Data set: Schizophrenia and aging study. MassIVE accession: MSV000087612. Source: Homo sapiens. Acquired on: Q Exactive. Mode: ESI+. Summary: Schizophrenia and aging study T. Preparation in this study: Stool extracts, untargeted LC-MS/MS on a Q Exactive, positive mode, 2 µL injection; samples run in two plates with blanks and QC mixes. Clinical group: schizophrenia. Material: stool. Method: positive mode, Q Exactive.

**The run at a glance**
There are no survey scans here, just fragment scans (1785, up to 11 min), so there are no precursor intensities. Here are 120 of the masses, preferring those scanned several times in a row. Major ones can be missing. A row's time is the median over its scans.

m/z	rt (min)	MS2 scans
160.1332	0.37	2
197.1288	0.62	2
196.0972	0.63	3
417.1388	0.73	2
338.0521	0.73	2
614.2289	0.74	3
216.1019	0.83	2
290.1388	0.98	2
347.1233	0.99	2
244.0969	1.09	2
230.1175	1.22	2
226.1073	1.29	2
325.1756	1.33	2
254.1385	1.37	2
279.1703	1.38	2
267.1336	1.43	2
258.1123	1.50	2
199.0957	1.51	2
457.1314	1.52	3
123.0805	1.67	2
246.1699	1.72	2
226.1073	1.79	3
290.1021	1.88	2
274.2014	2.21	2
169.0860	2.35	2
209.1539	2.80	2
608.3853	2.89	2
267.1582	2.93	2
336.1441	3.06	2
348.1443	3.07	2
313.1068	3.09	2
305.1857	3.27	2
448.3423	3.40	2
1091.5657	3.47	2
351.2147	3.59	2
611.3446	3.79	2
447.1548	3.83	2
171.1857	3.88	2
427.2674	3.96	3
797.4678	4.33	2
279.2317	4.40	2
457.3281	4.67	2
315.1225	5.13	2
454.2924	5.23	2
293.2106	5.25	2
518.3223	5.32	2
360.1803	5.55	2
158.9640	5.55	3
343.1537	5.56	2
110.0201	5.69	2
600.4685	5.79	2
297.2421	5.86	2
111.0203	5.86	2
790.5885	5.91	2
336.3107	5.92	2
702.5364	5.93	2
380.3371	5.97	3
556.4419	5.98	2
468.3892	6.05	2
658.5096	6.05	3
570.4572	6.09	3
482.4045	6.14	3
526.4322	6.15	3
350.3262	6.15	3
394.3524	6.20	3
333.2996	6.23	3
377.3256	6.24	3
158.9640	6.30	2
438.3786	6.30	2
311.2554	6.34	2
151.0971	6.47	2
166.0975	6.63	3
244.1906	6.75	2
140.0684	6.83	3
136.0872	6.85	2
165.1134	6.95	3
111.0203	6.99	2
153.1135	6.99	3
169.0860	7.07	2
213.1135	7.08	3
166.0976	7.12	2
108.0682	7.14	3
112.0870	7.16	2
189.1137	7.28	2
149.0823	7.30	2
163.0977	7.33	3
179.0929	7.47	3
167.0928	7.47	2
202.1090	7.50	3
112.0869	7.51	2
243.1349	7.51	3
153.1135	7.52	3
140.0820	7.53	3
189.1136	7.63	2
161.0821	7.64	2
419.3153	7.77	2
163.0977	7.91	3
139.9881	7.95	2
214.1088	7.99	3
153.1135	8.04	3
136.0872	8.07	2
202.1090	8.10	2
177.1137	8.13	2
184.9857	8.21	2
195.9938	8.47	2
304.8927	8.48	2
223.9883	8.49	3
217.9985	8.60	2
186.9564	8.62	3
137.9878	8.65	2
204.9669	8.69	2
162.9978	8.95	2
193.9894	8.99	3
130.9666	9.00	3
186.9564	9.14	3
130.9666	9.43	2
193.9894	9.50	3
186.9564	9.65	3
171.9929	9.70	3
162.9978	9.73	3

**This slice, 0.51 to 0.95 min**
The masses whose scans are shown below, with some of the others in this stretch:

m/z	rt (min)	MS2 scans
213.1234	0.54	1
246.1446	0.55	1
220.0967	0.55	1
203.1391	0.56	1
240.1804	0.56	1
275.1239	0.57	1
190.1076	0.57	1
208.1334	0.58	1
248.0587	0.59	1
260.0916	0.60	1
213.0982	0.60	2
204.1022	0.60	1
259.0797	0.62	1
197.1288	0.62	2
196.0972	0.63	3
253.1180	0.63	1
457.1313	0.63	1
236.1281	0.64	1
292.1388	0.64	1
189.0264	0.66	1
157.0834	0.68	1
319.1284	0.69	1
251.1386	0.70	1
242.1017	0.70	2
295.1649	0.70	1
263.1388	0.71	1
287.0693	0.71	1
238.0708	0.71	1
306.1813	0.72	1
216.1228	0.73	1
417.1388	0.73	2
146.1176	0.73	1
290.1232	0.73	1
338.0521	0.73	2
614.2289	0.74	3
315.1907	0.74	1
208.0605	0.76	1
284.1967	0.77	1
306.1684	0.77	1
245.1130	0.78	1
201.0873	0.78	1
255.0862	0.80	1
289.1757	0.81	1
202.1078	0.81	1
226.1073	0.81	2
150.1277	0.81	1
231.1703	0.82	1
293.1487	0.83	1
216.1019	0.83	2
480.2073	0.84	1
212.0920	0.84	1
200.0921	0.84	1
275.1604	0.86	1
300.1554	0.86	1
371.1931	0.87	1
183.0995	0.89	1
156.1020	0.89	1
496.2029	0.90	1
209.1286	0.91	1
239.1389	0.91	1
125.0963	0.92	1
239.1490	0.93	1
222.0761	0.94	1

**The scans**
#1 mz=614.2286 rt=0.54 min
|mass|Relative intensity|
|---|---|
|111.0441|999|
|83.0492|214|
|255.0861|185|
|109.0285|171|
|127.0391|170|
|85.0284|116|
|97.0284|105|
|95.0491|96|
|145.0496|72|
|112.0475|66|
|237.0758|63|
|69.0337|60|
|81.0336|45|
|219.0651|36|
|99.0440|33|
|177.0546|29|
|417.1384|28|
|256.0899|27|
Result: Composition C24H40NO17+; not identified further.
Peaks:
255.0861 C12H15O6+
237.0758 C12H13O5+
145.0496 C6H9O4+
127.0391 C6H7O3+
111.0441 C6H7O2+
109.0285 C6H5O2+
97.0284 C5H5O2+
95.0491 C6H7O+
85.0284 C4H5O2+
83.0492 C5H7O+
81.0336 C5H5O+
69.0337 C4H5O+

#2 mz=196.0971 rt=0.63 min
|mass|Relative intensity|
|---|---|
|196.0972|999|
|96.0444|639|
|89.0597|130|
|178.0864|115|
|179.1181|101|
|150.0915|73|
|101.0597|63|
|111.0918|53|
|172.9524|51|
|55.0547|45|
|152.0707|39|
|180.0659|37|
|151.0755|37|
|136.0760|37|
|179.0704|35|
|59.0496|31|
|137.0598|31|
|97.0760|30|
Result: Composition C10H14NO3+; not identified further.
Peaks:
196.0972 precursor
180.0659 C9H10NO3+ (loss of CH4)
179.0704 C10H11O3+ (loss of NH3)
178.0864 C10H12NO2+ (loss of H2O)
152.0707 C8H10NO2+ (loss of C2H4O)
151.0755 C9H11O2+ (loss of CH3NO)
150.0915 C9H12NO+ (loss of CH2O2)
137.0598 C8H9O2+ (loss of C2H5NO)
136.0760 C8H10NO+ (loss of C2H4O2)
101.0597 C5H9O2+ (loss of C5H5NO)
96.0444 C5H6NO+
89.0597 C4H9O2+
59.0496 C3H7O+
55.0547 C4H7+

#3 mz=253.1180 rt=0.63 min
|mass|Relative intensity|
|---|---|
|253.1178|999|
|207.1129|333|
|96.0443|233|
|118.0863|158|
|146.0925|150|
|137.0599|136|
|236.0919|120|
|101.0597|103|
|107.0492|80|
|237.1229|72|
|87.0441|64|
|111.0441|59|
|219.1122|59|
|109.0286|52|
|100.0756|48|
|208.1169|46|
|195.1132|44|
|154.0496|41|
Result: Composition C12H17N2O4+; not identified further.
Peaks:
253.1178 precursor
236.0919 C12H14NO4+ (loss of NH3)
207.1129 C11H15N2O2+ (loss of CH2O2)
195.1132 C10H15N2O2+ (loss of C2H2O2)
154.0496 C7H8NO3+ (loss of C5H9NO)
137.0599 C8H9O2+
118.0863 C5H12NO2+
111.0441 C6H7O2+
109.0286 C6H5O2+
107.0492 C7H7O+
101.0597 C5H9O2+
100.0756 C5H10NO+
96.0443 C5H6NO+
87.0441 C4H7O2+

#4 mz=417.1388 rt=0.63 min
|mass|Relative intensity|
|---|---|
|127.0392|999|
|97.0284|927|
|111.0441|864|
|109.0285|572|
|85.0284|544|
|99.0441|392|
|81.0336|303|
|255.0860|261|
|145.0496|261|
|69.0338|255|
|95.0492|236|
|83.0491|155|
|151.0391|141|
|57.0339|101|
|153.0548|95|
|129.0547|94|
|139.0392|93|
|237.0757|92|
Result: Composition C18H25O11+; not identified further.
Peaks:
255.0860 C12H15O6+
237.0757 C12H13O5+
153.0548 C8H9O3+
151.0391 C8H7O3+
145.0496 C6H9O4+
139.0392 C7H7O3+
129.0547 C6H9O3+
127.0392 C6H7O3+
111.0441 C6H7O2+
109.0285 C6H5O2+
99.0441 C5H7O2+
97.0284 C5H5O2+
95.0492 C6H7O+
85.0284 C4H5O2+
83.0491 C5H7O+
81.0336 C5H5O+
69.0338 C4H5O+
57.0339 C3H5O+

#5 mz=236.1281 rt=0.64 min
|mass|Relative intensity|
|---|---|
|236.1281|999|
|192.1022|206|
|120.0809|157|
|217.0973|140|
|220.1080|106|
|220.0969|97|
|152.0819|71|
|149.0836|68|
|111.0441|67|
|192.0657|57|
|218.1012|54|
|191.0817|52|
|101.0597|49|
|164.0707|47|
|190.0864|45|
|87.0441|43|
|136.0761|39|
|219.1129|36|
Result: C13H18NO3+; most likely C13H17NO3 as [M+H]+. No structure assigned.
Peaks:
236.1281 precursor
220.0969 C12H14NO3+ (loss of CH4)
192.1022 C11H14NO2+ (loss of C2H4O)
192.0657 C10H10NO3+ (loss of C3H8)
190.0864 C11H12NO2+ (loss of C2H6O)
164.0707 C9H10NO2+ (loss of C4H8O)
149.0836 C9H11NO+•
136.0761 C8H10NO+
120.0809 C8H10N+
111.0441 C6H7O2+
101.0597 C5H9O2+
87.0441 C4H7O2+

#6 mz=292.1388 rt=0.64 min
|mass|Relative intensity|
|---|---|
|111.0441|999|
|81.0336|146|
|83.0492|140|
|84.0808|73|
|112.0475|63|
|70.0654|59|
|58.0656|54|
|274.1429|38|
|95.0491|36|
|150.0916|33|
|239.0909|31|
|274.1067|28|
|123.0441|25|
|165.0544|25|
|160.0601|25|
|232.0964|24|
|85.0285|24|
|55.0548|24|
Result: C12H22NO7+; most likely C12H18O7 as [M+NH4]+. No structure assigned.
Peaks:
111.0441 C6H7O2+
83.0492 C5H7O+
81.0336 C5H5O+

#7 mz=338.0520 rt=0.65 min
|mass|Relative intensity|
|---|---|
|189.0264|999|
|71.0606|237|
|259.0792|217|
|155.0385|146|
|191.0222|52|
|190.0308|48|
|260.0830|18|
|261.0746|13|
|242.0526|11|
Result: C8H15N7O2S3, seen as [M+H]+; assigned to famotidine, NC(N)=Nc1nc(CSCCC(N)=NS(N)(=O)=O)cs1. Likely class: Azoles.
Ranked candidates for C8H15N7O2S3 [M+H]+:
famotidine, NC(N)=Nc1nc(CSCCC(N)=NS(N)(=O)=O)cs1 95%
other 5%
Peaks:
259.0792 C8H15N6S2+ (*N=C(N)CCSCc1csc(N=C(N)N)n1)
189.0264 C5H9N4S2+ (*SCc1csc(N=C(N)N)n1)
155.0385 C5H7N4S+ (*Cc1csc(N=C(N)N)n1)
71.0606 C3H7N2+

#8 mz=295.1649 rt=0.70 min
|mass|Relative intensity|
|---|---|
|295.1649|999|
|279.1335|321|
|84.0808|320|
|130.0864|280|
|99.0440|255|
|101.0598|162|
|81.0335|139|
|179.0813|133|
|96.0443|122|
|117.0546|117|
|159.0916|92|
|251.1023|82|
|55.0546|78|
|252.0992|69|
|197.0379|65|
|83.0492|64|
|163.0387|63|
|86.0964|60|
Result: Tentative composition C15H23N2O4+.
Peaks:
295.1649 precursor
279.1335 C14H19N2O4+ (loss of CH4)
251.1023 C12H15N2O4+ (loss of C3H8)
179.0813 C9H11N2O2+
163.0387 C9H7O3+
159.0916 C10H11N2+
130.0864 C6H12NO2+
117.0546 C5H9O3+
101.0598 C5H9O2+
99.0440 C5H7O2+
96.0443 C5H6NO+
86.0964 C5H12N+
84.0808 C5H10N+
83.0492 C5H7O+
81.0335 C5H5O+
55.0546 C4H7+

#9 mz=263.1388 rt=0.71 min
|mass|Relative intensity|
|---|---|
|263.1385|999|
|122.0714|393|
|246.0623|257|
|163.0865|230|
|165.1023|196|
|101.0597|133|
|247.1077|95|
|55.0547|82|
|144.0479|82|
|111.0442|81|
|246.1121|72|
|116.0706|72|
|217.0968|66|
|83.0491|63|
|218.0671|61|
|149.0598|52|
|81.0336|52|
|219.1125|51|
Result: C14H19N2O3+; most likely C14H18N2O3 as [M+H]+. No structure assigned. This scan alone may not settle the call.
Peaks:
263.1385 precursor
247.1077 C13H15N2O3+ (loss of CH4)
246.1121 C14H16NO3+ (loss of NH3)
219.1125 C12H15N2O2+ (loss of C2H4O)
217.0968 C12H13N2O2+ (loss of C2H6O)
165.1023 C9H13N2O+ (loss of C5H6O2)
163.0865 C9H11N2O+
149.0598 C9H9O2+
116.0706 C5H10NO2+
111.0442 C6H7O2+
101.0597 C5H9O2+
83.0491 C5H7O+
81.0336 C5H5O+
55.0547 C4H7+

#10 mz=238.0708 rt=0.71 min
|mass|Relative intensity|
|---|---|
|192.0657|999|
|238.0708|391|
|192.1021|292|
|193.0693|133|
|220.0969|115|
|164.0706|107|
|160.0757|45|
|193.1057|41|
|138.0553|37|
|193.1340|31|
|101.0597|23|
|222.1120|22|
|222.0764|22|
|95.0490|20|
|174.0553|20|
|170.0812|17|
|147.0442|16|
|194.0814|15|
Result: C11H12NO5+; most likely C11H11NO5 as [M+H]+. No structure assigned.
Peaks:
238.0708 precursor
192.0657 C10H10NO3+ (loss of CH2O2)
164.0706 C9H10NO2+ (loss of C2H2O3)
160.0757 C10H10NO+ (loss of CH2O4)

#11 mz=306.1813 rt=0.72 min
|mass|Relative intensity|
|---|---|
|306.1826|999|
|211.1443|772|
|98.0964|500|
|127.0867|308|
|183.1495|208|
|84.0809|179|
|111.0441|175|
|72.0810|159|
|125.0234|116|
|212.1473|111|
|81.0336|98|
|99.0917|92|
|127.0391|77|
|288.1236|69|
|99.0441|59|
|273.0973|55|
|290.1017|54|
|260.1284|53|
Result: Tentative composition C16H24N3O3+.
Peaks:
306.1826 precursor
260.1284 C15H18NO3+ (loss of CH6N2)
211.1443 C11H19N2O2+ (loss of C5H5NO)
183.1495 C10H19N2O+
127.0867 C6H11N2O+
127.0391 C6H7O3+
125.0234 C6H5O3+
111.0441 C6H7O2+
99.0917 C5H11N2+
99.0441 C5H7O2+
98.0964 C6H12N+
84.0809 C5H10N+
81.0336 C5H5O+
72.0810 C4H10N+

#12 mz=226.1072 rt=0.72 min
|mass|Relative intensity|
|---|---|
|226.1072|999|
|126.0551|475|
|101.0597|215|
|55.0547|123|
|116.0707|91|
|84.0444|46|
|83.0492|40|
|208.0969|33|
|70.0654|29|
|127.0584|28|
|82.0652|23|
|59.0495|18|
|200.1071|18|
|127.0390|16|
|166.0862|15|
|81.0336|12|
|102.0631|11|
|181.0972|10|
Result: C11H16NO4+; most likely C11H15NO4 as [M+H]+. No structure assigned.
Ranked candidates for C11H15NO4 [M+H]+:
5-(3-hydroxy-2-methyl-4-oxo-1-pyridinyl)pentanoic acid, Cc1c(O)c(=O)ccn1CCCCC(=O)O 17%
Cc1cc(O)cc(=O)n1CCCCC(=O)O (in silico) 6%
other 77%
Peaks:
226.1072 precursor
208.0969 C11H14NO3+ (loss of H2O)
126.0551 C6H8NO2+
116.0707 C5H10NO2+
101.0597 C5H9O2+
84.0444 C4H6NO+
83.0492 C5H7O+
82.0652 C5H8N+
70.0654 C4H8N+
55.0547 C4H7+

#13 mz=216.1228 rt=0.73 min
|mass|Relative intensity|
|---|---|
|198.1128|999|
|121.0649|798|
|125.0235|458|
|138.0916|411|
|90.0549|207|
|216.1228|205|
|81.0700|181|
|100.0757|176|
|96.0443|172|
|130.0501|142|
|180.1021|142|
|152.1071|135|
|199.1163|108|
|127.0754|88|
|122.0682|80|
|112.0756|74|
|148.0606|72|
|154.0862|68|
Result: C10H18NO4+; most likely C10H17NO4 as [M+H]+. No structure assigned.
Peaks:
216.1228 precursor
198.1128 C10H16NO3+ (loss of H2O)
180.1021 C10H14NO2+ (loss of 2 H2O)
154.0862 C8H12NO2+ (loss of C2H6O2)
152.1071 C9H14NO+ (loss of CH2O2 + H2O)
148.0606 C5H10NO4+ (loss of C5H8)
138.0916 C8H12NO+ (loss of C2H6O3)
130.0501 C5H8NO3+ (loss of C5H10O)
127.0754 C7H11O2+ (loss of C3H7NO2)
121.0649 C8H9O+
112.0756 C6H10NO+
100.0757 C5H10NO+
96.0443 C5H6NO+
90.0549 C3H8NO2+
81.0700 C6H9+

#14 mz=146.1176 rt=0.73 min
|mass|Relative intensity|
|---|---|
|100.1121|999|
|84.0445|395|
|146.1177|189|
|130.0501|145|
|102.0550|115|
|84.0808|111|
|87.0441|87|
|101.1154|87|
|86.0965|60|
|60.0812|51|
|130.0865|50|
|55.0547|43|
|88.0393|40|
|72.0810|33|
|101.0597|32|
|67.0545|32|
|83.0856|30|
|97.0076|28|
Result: Composition C7H16NO2+; not identified further. Likely class: Carboxylic acids and derivatives.
Peaks:
146.1177 precursor
130.0865 C6H12NO2+ (loss of CH4)
102.0550 C4H8NO2+ (loss of C3H8)
100.1121 C6H14N+ (loss of CH2O2)
88.0393 C3H6NO2+ (loss of C4H10)
87.0441 C4H7O2+ (loss of C3H9N)
86.0965 C5H12N+ (loss of C2H4O2)
84.0808 C5H10N+ (loss of C2H6O2)
84.0445 C4H6NO+
60.0812 C3H10N+ (loss of C4H6O2)
55.0547 C4H7+ (loss of C3H9NO2)

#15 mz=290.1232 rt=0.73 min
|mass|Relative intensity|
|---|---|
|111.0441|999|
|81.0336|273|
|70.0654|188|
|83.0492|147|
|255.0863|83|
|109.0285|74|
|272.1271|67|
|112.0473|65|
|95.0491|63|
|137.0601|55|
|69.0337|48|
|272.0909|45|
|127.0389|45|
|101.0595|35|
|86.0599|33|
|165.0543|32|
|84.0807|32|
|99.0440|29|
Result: Composition C12H20NO7+; not identified further.
Peaks:
255.0863 C12H15O6+ (loss of H2O + NH3)
137.0601 C8H9O2+
127.0389 C6H7O3+
111.0441 C6H7O2+
109.0285 C6H5O2+
95.0491 C6H7O+
83.0492 C5H7O+
81.0336 C5H5O+
69.0337 C4H5O+

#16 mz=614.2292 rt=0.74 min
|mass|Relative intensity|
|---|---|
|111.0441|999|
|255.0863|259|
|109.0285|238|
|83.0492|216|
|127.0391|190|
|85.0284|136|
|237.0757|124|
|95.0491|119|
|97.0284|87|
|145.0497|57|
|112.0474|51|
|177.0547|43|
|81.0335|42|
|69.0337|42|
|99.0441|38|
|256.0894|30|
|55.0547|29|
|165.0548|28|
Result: Composition C24H40NO17+; not identified further.
Peaks:
255.0863 C12H15O6+
237.0757 C12H13O5+
177.0547 C10H9O3+
145.0497 C6H9O4+
127.0391 C6H7O3+
111.0441 C6H7O2+
109.0285 C6H5O2+
97.0284 C5H5O2+
95.0491 C6H7O+
85.0284 C4H5O2+
83.0492 C5H7O+
81.0335 C5H5O+
69.0337 C4H5O+

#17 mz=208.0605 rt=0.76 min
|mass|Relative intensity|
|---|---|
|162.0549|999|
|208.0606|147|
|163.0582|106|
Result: C10H10NO4+; most likely C10H9NO4 as [M+H]+. No structure assigned.
Peaks:
208.0606 precursor
162.0549 C9H8NO2+ (loss of CH2O2)

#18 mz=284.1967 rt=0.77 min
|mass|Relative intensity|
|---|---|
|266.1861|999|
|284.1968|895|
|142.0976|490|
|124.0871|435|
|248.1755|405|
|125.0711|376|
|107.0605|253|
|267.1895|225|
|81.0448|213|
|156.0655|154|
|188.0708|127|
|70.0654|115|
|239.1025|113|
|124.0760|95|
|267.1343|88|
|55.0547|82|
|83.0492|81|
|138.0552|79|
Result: C14H26N3O3+; most likely C14H25N3O3 as [M+H]+. No structure assigned.
Peaks:
284.1968 precursor
266.1861 C14H24N3O2+ (loss of H2O)
248.1755 C14H22N3O+ (loss of 2 H2O)
156.0655 C7H10NO3+
142.0976 C6H12N3O+
138.0552 C7H8NO2+
125.0711 C6H9N2O+
124.0871 C6H10N3+
124.0760 C7H10NO+
107.0605 C6H7N2+
83.0492 C5H7O+
81.0448 C4H5N2+
70.0654 C4H8N+
55.0547 C4H7+

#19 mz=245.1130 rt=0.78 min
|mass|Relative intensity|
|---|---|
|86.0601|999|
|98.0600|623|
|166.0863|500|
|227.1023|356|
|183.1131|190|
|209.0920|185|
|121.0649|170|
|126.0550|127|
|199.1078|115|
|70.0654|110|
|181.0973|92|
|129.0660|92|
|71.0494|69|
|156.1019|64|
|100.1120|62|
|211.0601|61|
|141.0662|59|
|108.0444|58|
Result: C10H17N2O5+; most likely C10H16N2O5 as [M+H]+. No structure assigned. Likely class: Carboxylic acids and derivatives.
Peaks:
227.1023 C10H15N2O4+ (loss of H2O)
209.0920 C10H13N2O3+ (loss of 2 H2O)
199.1078 C9H15N2O3+ (loss of CH2O2)
183.1131 C9H15N2O2+ (loss of CH2O3)
181.0973 C9H13N2O2+ (loss of CH2O2 + H2O)
166.0863 C9H12NO2+ (loss of CH5NO3)
156.1019 C8H14NO2+ (loss of C2H3NO3)
141.0662 C6H9N2O2+
129.0660 C5H9N2O2+
126.0550 C6H8NO2+
121.0649 C8H9O+
108.0444 C6H6NO+
100.1120 C6H14N+
98.0600 C5H8NO+
86.0601 C4H8NO+
71.0494 C4H7O+
70.0654 C4H8N+

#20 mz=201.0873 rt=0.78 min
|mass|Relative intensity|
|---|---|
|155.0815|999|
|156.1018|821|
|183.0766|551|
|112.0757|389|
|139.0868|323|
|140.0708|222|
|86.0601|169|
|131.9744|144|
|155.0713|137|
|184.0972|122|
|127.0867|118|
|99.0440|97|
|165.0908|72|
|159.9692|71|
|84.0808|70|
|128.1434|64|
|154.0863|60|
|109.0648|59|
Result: C8H13N2O4+; most likely C8H12N2O4 as [M+H]+. No structure assigned.
Peaks:
183.0766 C8H11N2O3+ (loss of H2O)
155.0815 C7H11N2O2+ (loss of CH2O2)
140.0708 C7H10NO2+ (loss of CH3NO2)
139.0868 C7H11N2O+ (loss of CH2O3)
127.0867 C6H11N2O+ (loss of C2H2O3)
112.0757 C6H10NO+ (loss of C2H3NO3)
109.0648 C7H9O+ (loss of CH4N2O3)
99.0440 C5H7O2+
86.0601 C4H8NO+
84.0808 C5H10N+

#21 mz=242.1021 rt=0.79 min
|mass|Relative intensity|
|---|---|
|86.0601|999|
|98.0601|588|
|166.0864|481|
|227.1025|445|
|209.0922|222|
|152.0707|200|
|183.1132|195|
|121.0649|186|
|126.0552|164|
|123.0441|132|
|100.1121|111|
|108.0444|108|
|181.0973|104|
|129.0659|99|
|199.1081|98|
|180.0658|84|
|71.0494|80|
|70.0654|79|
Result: Composition C11H16NO5+; not identified further.
Peaks:
180.0658 C9H10NO3+ (loss of C2H6O2)
166.0864 C9H12NO2+ (loss of C2H4O3)
152.0707 C8H10NO2+ (loss of C3H6O3)
126.0552 C6H8NO2+
123.0441 C7H7O2+
121.0649 C8H9O+
108.0444 C6H6NO+
98.0601 C5H8NO+
86.0601 C4H8NO+
71.0494 C4H7O+
70.0654 C4H8N+

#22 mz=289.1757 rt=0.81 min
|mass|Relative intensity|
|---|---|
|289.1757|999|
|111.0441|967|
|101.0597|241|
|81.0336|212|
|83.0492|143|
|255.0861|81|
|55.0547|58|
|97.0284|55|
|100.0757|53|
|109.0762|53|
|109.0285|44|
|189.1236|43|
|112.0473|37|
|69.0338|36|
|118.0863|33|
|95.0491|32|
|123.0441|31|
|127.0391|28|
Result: Composition C13H25N2O5+; not identified further. This scan alone may not settle the call.
Peaks:
289.1757 precursor
189.1236 C8H17N2O3+
111.0441 C6H7O2+
109.0762 C6H9N2+
109.0285 C6H5O2+
101.0597 C5H9O2+
100.0757 C5H10NO+
97.0284 C5H5O2+
83.0492 C5H7O+
81.0336 C5H5O+
55.0547 C4H7+

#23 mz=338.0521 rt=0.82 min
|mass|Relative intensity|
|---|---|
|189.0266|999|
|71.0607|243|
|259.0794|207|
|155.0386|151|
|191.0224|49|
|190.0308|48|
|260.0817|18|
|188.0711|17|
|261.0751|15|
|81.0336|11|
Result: C8H15N7O2S3, seen as [M+H]+; assigned to famotidine, NC(N)=Nc1nc(CSCCC(N)=NS(N)(=O)=O)cs1. Likely class: Azoles.
Ranked candidates for C8H15N7O2S3 [M+H]+:
famotidine, NC(N)=Nc1nc(CSCCC(N)=NS(N)(=O)=O)cs1 95%
other 5%
Peaks:
259.0794 C8H15N6S2+ (*N=C(N)CCSCc1csc(N=C(N)N)n1)
189.0266 C5H9N4S2+ (*SCc1csc(N=C(N)N)n1)
155.0386 C5H7N4S+ (*Cc1csc(N=C(N)N)n1)
71.0607 C3H7N2+

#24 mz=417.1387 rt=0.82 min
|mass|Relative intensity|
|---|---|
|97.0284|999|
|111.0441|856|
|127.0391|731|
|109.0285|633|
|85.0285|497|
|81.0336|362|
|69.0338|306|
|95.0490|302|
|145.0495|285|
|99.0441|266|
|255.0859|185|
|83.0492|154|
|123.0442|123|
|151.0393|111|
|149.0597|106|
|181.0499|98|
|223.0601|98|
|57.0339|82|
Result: Composition C18H25O11+; not identified further.
Peaks:
255.0859 C12H15O6+
223.0601 C11H11O5+
181.0499 C9H9O4+
151.0393 C8H7O3+
149.0597 C9H9O2+
145.0495 C6H9O4+
127.0391 C6H7O3+
123.0442 C7H7O2+
111.0441 C6H7O2+
109.0285 C6H5O2+
99.0441 C5H7O2+
97.0284 C5H5O2+
95.0490 C6H7O+
85.0285 C4H5O2+
83.0492 C5H7O+
81.0336 C5H5O+
69.0338 C4H5O+
57.0339 C3H5O+

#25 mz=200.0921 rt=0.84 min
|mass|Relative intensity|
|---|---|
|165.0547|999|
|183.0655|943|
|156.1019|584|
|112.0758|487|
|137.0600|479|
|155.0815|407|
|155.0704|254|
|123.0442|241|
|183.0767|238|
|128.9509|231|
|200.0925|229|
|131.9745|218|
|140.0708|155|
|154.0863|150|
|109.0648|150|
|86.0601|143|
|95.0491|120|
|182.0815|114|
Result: Composition C9H14NO4+; not identified further.
Peaks:
200.0925 precursor
183.0655 C9H11O4+ (loss of NH3)
182.0815 C9H12NO3+ (loss of H2O)
165.0547 C9H9O3+ (loss of H2O + NH3)
156.1019 C8H14NO2+ (loss of CO2)
155.0704 C8H11O3+ (loss of CH3NO)
154.0863 C8H12NO2+ (loss of CH2O2)
140.0708 C7H10NO2+ (loss of C2H4O2)
137.0600 C8H9O2+ (loss of CH5NO2)
123.0442 C7H7O2+ (loss of C2H7NO2)
112.0758 C6H10NO+ (loss of C3H4O3)
109.0648 C7H9O+ (loss of C2H5NO3)
95.0491 C6H7O+
86.0601 C4H8NO+

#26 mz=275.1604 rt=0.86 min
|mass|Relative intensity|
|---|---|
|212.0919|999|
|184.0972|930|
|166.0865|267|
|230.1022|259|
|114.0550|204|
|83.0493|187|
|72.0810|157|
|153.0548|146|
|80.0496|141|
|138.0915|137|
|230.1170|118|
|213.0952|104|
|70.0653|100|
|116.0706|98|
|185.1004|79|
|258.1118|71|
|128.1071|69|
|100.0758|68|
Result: Tentative composition C12H23N2O5+.
Peaks:
230.1022 C10H16NO5+ (loss of C2H7N)
212.0919 C10H14NO4+
184.0972 C9H14NO3+ (loss of C3H9NO2)
166.0865 C9H12NO2+
138.0915 C8H12NO+
128.1071 C7H14NO+
116.0706 C5H10NO2+
114.0550 C5H8NO2+
100.0758 C5H10NO+
83.0493 C5H7O+
80.0496 C5H6N+
72.0810 C4H10N+
70.0653 C4H8N+

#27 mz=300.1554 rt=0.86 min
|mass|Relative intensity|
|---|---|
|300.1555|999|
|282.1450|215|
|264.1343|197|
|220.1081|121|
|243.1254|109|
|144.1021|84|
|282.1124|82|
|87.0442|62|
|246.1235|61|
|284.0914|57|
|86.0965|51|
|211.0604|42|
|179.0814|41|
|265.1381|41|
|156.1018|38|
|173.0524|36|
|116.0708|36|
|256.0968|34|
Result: C13H22N3O5+; most likely C13H21N3O5 as [M+H]+. No structure assigned.
Peaks:
300.1555 precursor
282.1450 C13H20N3O4+ (loss of H2O)
264.1343 C13H18N3O3+ (loss of 2 H2O)
246.1235 C13H16N3O2+ (loss of 3 H2O)
220.1081 C11H14N3O2+
211.0604 C10H11O5+ (loss of C3H11N3)
179.0814 C9H11N2O2+
156.1018 C8H14NO2+
144.1021 C7H14NO2+
116.0708 C5H10NO2+
87.0442 C4H7O2+
86.0965 C5H12N+

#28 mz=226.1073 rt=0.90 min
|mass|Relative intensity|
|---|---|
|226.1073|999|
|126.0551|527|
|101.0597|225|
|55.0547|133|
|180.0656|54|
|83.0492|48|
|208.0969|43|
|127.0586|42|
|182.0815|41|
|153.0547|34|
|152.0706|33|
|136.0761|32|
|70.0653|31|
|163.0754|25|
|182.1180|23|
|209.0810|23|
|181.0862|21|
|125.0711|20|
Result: C11H16NO4+; most likely C11H15NO4 as [M+H]+. No structure assigned.
Ranked candidates for C11H15NO4 [M+H]+:
5-(3-hydroxy-2-methyl-4-oxo-1-pyridinyl)pentanoic acid, Cc1c(O)c(=O)ccn1CCCCC(=O)O 25%
Cc1cc(O)cc(=O)n1CCCCC(=O)O (in silico) 4%
other 71%
Peaks:
226.1073 precursor
209.0810 C11H13O4+ (loss of NH3)
208.0969 C11H14NO3+ (loss of H2O)
182.1180 C10H16NO2+ (loss of CO2)
182.0815 C9H12NO3+ (loss of C2H4O)
181.0862 C10H13O3+ (loss of CH3NO)
180.0656 C9H10NO3+ (loss of C2H6O)
163.0754 C10H11O2+ (loss of CH5NO2)
153.0547 C8H9O3+ (loss of C3H7NO)
152.0706 C8H10NO2+ (loss of C3H6O2)
136.0761 C8H10NO+ (loss of C3H6O3)
126.0551 C6H8NO2+
101.0597 C5H9O2+
83.0492 C5H7O+
70.0653 C4H8N+
55.0547 C4H7+

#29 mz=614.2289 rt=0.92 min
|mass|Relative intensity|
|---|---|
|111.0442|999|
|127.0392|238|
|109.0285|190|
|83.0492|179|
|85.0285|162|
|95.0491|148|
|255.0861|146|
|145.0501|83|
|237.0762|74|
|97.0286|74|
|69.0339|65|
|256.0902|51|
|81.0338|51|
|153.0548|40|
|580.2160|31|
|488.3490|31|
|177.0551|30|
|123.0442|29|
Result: Composition C24H40NO17+; not identified further.
Peaks:
255.0861 C12H15O6+
237.0762 C12H13O5+
153.0548 C8H9O3+
145.0501 C6H9O4+
127.0392 C6H7O3+
111.0442 C6H7O2+
109.0285 C6H5O2+
97.0286 C5H5O2+
95.0491 C6H7O+
85.0285 C4H5O2+
83.0492 C5H7O+
81.0338 C5H5O+
69.0339 C4H5O+

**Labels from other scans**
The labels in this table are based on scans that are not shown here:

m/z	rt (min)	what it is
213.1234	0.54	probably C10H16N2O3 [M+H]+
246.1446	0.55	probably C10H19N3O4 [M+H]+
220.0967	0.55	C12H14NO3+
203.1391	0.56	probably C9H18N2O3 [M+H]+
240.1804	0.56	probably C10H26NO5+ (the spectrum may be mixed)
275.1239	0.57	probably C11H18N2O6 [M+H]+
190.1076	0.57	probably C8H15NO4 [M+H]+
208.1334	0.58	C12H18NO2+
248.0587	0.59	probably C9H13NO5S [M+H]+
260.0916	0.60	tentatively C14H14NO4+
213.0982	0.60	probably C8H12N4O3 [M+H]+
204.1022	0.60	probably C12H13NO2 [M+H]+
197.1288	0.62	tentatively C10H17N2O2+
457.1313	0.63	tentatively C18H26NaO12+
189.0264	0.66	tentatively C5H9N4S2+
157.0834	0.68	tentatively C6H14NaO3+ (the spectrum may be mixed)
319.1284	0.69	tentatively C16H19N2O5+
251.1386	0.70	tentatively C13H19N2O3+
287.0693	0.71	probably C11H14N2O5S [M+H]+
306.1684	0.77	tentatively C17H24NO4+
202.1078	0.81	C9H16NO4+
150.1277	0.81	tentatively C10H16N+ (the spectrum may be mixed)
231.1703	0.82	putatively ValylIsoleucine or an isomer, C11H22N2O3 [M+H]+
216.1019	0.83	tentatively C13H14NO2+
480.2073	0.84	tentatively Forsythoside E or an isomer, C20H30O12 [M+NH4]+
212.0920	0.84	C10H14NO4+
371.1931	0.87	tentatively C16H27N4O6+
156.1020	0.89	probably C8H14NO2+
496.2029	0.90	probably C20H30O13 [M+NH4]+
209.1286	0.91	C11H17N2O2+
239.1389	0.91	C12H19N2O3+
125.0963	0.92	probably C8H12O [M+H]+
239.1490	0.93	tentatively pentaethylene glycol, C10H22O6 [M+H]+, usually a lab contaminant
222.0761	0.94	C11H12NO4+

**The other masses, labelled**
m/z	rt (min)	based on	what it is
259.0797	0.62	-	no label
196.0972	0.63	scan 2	C10H14NO3+
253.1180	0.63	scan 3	C12H17N2O4+
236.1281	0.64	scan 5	probably C13H17NO3 [M+H]+
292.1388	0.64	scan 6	probably C12H18O7 [M+NH4]+
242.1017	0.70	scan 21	C11H16NO5+
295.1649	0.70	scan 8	tentatively C15H23N2O4+
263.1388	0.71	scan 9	probably C14H18N2O3 [M+H]+
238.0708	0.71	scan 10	probably C11H11NO5 [M+H]+
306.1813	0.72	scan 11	tentatively C16H24N3O3+
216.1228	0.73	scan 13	probably C10H17NO4 [M+H]+
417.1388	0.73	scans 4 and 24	C18H25O11+
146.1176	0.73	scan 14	C7H16NO2+
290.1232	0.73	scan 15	C12H20NO7+
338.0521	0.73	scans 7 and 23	famotidine, C8H15N7O2S3 [M+H]+
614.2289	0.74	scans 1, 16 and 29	C24H40NO17+
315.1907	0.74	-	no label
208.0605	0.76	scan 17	probably C10H9NO4 [M+H]+
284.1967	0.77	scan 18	probably C14H25N3O3 [M+H]+
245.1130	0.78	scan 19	probably C10H16N2O5 [M+H]+
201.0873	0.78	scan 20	probably C8H12N2O4 [M+H]+
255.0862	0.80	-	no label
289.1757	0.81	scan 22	probably C13H25N2O5+
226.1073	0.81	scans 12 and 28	probably C11H15NO4 [M+H]+
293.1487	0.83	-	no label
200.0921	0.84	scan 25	C9H14NO4+
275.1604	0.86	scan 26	tentatively C12H23N2O5+
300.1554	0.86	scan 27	probably C13H21N3O5 [M+H]+
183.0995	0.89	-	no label